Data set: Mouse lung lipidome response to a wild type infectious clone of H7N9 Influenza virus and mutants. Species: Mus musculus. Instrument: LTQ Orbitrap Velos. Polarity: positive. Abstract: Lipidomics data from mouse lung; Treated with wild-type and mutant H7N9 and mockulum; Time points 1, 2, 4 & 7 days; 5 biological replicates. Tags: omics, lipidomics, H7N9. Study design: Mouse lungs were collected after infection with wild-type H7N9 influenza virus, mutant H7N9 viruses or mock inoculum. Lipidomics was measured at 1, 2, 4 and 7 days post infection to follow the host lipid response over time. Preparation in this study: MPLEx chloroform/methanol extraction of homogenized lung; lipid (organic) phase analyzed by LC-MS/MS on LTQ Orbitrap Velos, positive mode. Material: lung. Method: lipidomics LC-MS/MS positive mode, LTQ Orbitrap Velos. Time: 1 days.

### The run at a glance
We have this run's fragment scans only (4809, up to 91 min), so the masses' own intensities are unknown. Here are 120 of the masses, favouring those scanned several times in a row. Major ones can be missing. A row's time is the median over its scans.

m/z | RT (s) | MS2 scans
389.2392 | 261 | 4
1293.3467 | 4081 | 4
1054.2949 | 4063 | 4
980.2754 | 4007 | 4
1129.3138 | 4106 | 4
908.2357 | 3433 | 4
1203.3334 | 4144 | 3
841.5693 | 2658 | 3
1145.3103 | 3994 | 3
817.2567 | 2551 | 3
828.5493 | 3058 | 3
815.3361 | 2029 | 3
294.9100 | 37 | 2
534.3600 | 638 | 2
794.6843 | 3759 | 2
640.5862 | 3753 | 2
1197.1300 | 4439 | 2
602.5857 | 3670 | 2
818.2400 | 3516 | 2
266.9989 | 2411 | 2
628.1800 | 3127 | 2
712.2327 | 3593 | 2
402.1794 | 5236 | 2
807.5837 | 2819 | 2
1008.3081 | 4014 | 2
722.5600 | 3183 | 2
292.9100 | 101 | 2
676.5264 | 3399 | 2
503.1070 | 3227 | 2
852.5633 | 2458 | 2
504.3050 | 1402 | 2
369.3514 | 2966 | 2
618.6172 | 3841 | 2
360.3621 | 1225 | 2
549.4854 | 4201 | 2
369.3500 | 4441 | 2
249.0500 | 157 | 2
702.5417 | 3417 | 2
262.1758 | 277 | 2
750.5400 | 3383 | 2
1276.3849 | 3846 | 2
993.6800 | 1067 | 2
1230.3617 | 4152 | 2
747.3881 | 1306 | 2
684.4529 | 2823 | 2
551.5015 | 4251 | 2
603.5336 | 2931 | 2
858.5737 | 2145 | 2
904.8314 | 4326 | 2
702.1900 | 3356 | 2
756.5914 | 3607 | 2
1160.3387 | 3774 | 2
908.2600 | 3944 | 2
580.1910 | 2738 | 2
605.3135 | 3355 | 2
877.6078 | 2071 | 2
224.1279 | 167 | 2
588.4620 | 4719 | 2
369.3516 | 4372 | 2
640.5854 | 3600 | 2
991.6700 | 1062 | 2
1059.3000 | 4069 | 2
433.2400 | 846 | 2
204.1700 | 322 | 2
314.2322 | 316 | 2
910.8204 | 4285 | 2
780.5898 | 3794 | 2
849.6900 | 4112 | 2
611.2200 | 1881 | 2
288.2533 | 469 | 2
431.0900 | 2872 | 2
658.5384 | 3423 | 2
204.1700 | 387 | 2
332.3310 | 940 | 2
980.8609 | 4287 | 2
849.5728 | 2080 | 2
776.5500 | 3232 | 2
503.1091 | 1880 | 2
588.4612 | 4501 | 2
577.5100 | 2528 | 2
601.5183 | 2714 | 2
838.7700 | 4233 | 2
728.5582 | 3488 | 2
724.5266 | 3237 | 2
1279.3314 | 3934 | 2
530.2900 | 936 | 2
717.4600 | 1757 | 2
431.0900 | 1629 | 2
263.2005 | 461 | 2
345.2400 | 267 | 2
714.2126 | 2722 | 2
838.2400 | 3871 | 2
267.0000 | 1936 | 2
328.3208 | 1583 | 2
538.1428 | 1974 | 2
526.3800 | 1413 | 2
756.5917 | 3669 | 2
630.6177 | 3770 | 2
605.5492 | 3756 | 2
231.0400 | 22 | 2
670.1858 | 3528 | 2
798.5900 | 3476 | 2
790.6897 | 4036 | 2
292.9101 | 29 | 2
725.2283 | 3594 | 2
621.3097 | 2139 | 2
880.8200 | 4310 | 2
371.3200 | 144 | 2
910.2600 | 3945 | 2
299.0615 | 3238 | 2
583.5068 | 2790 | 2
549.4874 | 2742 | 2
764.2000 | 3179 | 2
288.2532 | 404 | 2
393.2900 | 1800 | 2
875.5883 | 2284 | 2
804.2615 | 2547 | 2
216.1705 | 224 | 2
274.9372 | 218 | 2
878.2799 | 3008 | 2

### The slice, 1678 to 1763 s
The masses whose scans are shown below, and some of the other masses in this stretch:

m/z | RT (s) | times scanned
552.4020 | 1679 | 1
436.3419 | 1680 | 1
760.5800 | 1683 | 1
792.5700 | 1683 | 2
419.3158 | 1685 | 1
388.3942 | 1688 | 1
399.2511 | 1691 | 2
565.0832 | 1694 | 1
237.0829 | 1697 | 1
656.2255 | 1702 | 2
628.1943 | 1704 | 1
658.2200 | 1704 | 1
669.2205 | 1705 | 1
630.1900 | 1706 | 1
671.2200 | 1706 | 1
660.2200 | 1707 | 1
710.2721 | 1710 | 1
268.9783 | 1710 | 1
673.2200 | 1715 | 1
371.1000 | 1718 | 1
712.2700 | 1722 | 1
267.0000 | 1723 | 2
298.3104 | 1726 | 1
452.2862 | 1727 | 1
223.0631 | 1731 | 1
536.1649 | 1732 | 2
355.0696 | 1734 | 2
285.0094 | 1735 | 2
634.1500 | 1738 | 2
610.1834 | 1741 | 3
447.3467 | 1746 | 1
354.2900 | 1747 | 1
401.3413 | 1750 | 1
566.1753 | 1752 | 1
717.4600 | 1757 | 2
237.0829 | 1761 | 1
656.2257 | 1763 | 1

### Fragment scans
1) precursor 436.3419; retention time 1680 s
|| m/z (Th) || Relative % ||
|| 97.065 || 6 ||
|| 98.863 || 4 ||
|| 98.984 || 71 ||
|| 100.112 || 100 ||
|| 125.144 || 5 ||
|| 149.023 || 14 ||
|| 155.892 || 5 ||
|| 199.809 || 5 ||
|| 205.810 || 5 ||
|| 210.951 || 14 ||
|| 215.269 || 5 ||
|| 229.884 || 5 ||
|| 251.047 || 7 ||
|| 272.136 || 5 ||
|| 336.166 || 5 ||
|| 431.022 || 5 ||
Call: Low-mass fragments fit 100.112 C6H14N+, 97.065 C6H9O+. No confident formula. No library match.

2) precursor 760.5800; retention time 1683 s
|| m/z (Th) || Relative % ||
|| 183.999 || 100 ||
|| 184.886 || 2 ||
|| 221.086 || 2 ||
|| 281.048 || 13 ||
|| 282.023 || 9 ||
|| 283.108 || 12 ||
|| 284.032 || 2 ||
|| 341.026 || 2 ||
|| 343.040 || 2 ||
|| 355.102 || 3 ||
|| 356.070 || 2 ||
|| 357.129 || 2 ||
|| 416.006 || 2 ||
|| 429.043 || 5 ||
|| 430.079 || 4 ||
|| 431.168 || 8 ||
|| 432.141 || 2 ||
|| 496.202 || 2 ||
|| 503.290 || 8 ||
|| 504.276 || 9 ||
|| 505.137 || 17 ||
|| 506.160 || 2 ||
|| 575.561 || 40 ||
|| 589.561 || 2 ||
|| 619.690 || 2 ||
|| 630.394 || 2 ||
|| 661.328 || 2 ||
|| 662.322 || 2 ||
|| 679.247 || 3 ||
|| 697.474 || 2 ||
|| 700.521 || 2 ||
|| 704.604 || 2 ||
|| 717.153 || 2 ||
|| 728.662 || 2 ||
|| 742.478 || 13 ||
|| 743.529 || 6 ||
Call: Ion formula probably C42H83NO8P+. This scan alone may not settle the call.

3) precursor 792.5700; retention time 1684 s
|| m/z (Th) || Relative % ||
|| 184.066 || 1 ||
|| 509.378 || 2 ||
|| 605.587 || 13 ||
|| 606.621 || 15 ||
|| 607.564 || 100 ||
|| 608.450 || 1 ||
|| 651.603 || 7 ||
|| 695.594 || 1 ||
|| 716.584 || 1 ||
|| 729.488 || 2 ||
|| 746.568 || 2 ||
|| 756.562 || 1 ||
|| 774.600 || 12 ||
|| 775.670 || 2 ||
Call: Fragments are those of a phosphatidylserine. Mass fits PS 36:0, C42H82NO10P, as [M+H]+.
Fragment ions:
  m/z 607.564 C39H75O4+
  m/z 606.621 C40H80NO2+
  m/z 605.587 C40H77O3+

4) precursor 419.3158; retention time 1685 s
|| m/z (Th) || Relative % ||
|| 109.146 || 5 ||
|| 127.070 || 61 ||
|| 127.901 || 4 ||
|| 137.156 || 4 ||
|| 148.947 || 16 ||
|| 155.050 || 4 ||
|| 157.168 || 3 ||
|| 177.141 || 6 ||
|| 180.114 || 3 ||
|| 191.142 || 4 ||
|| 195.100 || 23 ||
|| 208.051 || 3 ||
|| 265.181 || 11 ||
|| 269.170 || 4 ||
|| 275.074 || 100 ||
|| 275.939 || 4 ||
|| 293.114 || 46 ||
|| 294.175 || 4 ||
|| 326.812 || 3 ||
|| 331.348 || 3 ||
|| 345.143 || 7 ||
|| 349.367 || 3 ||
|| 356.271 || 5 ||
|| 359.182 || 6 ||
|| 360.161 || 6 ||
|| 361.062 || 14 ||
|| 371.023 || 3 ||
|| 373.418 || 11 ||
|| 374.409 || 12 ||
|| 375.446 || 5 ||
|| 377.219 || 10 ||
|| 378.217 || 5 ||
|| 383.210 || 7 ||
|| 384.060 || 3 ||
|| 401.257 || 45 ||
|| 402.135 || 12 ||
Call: Ion formula probably C26H43O4+. This scan alone may not settle the call. Some main peaks are unassigned, so the spectrum may be mixed.

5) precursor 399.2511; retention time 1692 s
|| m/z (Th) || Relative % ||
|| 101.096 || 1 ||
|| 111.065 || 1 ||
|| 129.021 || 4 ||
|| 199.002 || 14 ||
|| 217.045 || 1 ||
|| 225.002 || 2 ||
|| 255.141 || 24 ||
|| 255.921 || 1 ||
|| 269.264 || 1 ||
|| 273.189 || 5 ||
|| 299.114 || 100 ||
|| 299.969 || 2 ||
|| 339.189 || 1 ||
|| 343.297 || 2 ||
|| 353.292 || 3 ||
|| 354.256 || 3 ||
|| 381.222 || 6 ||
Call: Composition C18H40O7P+; not identified further. This scan alone may not settle the call. Some main peaks are unassigned, so the spectrum may be mixed.

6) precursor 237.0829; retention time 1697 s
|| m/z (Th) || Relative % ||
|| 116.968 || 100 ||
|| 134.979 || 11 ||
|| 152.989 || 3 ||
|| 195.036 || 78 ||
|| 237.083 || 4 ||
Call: Reads as inorganic or metal-containing ion.

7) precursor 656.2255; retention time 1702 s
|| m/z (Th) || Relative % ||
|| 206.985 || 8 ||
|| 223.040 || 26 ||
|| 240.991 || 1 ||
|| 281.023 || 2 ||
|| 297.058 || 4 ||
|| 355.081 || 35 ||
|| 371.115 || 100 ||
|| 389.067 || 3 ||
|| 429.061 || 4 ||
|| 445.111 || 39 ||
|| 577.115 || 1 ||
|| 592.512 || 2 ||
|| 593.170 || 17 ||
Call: Reads as siloxane background ion. This scan alone may not settle the call.

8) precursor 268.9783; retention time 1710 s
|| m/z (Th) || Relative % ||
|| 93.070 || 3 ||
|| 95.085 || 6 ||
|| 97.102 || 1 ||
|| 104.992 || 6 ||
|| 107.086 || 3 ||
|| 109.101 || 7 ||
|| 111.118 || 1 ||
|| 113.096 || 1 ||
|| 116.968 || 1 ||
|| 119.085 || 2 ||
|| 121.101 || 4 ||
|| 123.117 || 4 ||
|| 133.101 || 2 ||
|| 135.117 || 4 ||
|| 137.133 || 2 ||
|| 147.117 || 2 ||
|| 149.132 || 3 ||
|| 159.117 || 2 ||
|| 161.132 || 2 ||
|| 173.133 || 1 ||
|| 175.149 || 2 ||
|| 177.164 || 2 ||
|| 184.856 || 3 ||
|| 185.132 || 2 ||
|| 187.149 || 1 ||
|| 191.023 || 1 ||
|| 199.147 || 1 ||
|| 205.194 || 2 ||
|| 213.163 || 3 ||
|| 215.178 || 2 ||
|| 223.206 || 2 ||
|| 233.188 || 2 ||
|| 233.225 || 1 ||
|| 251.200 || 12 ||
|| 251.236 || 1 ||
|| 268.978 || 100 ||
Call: No confident formula. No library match.

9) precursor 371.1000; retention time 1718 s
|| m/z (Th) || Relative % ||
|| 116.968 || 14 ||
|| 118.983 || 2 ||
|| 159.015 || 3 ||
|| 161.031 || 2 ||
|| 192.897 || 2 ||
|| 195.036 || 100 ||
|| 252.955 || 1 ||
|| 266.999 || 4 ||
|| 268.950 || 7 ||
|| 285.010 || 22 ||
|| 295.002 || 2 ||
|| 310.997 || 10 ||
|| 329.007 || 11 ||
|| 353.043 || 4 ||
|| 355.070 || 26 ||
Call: Reads as siloxane background ion. This scan alone may not settle the call.

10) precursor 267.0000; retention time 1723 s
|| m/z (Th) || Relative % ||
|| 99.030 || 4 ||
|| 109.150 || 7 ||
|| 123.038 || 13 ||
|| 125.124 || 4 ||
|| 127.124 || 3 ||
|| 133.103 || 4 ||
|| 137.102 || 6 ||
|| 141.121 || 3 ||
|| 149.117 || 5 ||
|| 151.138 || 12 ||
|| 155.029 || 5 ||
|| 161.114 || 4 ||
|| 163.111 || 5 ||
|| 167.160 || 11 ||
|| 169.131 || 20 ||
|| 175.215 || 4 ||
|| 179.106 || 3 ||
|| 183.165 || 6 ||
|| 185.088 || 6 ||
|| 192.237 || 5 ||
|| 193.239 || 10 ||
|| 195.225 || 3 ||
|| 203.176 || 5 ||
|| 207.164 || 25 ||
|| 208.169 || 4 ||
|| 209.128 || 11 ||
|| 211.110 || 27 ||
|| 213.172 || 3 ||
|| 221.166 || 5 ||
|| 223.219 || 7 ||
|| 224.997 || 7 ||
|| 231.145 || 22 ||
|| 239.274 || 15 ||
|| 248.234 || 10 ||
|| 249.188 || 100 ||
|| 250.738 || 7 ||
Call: Reads as inorganic or metal-containing ion. This scan alone may not settle the call.

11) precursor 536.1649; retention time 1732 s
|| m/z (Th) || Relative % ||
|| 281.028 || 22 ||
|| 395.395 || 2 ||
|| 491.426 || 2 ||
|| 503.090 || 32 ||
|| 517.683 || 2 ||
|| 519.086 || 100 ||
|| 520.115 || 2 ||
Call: Reads as siloxane background ion. This scan alone may not settle the call.

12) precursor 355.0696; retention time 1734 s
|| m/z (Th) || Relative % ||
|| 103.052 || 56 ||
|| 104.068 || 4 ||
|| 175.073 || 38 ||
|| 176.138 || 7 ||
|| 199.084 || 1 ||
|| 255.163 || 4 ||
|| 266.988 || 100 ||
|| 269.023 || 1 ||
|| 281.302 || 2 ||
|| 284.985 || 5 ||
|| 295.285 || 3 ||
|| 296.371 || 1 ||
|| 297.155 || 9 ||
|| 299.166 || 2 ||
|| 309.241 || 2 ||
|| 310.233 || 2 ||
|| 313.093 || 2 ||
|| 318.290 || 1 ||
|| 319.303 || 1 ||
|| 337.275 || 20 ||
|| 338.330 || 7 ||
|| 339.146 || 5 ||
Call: Reads as siloxane background ion. This scan alone may not settle the call.

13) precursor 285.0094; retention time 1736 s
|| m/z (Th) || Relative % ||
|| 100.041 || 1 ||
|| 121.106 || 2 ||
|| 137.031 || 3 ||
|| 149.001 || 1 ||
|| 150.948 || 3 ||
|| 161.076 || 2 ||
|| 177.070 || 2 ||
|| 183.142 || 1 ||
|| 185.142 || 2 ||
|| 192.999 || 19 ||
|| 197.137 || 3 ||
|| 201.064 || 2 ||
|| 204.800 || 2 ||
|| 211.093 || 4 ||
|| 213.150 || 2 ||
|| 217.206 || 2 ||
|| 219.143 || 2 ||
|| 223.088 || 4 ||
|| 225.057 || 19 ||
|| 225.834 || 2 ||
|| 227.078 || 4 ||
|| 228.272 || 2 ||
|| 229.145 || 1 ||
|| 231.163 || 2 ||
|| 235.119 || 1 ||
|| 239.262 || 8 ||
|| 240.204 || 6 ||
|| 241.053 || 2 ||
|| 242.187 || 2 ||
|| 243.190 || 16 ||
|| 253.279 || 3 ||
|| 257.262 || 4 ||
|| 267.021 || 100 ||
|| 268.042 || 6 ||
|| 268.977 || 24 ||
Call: Reads as inorganic or metal-containing ion. This scan alone may not settle the call.

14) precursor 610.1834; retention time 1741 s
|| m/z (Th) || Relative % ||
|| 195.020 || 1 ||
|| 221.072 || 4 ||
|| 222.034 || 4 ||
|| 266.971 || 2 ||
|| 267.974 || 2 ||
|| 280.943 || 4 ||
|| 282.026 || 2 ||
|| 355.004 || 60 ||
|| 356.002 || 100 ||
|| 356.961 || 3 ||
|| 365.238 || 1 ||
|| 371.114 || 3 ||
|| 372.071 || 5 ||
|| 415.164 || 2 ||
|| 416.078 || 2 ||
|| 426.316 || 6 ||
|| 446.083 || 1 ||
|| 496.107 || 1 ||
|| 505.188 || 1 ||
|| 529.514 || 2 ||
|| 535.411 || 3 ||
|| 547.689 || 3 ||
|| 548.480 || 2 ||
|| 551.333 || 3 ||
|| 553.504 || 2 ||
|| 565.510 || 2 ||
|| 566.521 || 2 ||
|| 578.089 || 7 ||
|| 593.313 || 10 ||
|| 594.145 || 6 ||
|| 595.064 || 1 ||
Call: Reads as siloxane background ion. This scan alone may not settle the call.

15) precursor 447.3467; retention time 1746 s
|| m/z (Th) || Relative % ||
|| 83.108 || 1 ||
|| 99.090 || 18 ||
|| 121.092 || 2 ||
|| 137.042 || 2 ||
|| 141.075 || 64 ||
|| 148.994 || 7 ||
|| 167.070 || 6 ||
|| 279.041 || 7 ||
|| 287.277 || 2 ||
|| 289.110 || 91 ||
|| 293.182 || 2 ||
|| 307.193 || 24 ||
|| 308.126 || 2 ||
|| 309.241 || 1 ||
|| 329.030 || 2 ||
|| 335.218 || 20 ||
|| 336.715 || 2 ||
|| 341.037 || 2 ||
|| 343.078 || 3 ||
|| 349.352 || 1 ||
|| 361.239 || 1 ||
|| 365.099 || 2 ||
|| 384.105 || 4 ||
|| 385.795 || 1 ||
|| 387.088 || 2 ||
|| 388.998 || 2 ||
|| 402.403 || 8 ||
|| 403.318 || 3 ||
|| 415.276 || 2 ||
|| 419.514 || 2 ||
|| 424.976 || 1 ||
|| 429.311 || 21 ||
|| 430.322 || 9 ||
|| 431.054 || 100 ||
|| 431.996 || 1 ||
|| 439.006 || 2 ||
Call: Ion formula probably C28H47O4+. This scan alone may not settle the call. Some main peaks are unassigned, so the spectrum may be mixed.

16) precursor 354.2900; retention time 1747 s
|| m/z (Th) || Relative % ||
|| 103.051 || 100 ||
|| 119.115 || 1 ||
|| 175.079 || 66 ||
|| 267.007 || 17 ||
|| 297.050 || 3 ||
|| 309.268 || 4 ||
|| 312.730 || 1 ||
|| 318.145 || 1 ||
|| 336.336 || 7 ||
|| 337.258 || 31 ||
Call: Reads as siloxane background ion. This scan alone may not settle the call.

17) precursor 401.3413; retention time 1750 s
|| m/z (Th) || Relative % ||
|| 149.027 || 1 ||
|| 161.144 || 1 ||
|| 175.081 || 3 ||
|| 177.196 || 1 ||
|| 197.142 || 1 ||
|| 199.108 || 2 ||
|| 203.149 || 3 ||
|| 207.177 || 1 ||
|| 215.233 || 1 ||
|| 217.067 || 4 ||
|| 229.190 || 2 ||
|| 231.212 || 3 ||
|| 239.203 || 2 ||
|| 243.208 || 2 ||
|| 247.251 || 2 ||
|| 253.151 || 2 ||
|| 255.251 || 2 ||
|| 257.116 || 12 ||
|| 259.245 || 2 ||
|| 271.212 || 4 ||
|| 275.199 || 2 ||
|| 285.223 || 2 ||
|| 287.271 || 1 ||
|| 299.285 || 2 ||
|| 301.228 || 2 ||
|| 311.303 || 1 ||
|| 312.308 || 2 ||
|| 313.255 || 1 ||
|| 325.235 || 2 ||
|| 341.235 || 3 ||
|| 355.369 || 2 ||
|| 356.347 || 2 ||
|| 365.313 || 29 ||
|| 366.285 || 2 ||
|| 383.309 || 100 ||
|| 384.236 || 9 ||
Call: Ion formula probably C27H45O2+. This scan alone may not settle the call. Some main peaks are unassigned, so the spectrum may be mixed.

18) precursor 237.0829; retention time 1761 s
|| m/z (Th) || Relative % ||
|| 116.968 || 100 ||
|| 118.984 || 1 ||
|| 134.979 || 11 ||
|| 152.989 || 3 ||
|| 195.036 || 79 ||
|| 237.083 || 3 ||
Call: Reads as inorganic or metal-containing ion.

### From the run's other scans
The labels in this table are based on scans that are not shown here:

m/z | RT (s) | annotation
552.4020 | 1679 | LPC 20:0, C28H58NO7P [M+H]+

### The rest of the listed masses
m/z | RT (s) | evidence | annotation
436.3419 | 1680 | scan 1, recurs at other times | unlabelled (perhaps background, or a peak's tail)
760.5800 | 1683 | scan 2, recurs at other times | tentatively C42H83NO8P+ (perhaps background, or a peak's tail)
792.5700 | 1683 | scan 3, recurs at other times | PS 36:0, C42H82NO10P [M+H]+ (perhaps background, or a peak's tail)
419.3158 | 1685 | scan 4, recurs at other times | tentatively C26H43O4+ (the spectrum may be mixed) (perhaps background, or a peak's tail)
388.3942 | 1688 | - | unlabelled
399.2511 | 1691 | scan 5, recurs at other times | probably C18H40O7P+ (the spectrum may be mixed) (perhaps background, or a peak's tail)
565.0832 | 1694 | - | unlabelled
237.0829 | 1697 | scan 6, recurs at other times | probably an inorganic or metal-containing ion (perhaps background, or a peak's tail)
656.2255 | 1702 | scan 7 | probably a siloxane background ion
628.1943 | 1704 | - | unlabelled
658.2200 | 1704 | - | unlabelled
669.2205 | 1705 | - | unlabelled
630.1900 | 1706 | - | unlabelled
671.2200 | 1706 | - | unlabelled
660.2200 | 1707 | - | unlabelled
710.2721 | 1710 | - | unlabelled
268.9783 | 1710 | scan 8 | unlabelled
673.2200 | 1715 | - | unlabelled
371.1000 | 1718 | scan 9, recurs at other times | probably a siloxane background ion (perhaps background, or a peak's tail)
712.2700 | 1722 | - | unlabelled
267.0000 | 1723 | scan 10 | probably an inorganic or metal-containing ion
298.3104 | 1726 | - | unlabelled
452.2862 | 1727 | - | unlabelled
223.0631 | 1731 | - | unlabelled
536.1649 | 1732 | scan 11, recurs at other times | probably a siloxane background ion (perhaps background, or a peak's tail)
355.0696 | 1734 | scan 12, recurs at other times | probably a siloxane background ion (perhaps background, or a peak's tail)
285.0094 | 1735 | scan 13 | probably an inorganic or metal-containing ion
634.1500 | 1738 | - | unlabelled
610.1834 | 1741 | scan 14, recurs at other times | probably a siloxane background ion (perhaps background, or a peak's tail)
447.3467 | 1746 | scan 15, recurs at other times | tentatively C28H47O4+ (the spectrum may be mixed) (perhaps background, or a peak's tail)
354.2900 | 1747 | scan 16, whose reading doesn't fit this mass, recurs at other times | unlabelled (perhaps background, or a peak's tail)
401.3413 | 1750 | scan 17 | tentatively C27H45O2+ (the spectrum may be mixed)
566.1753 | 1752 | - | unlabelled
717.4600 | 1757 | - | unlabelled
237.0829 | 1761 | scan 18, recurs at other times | probably an inorganic or metal-containing ion (perhaps background, or a peak's tail)
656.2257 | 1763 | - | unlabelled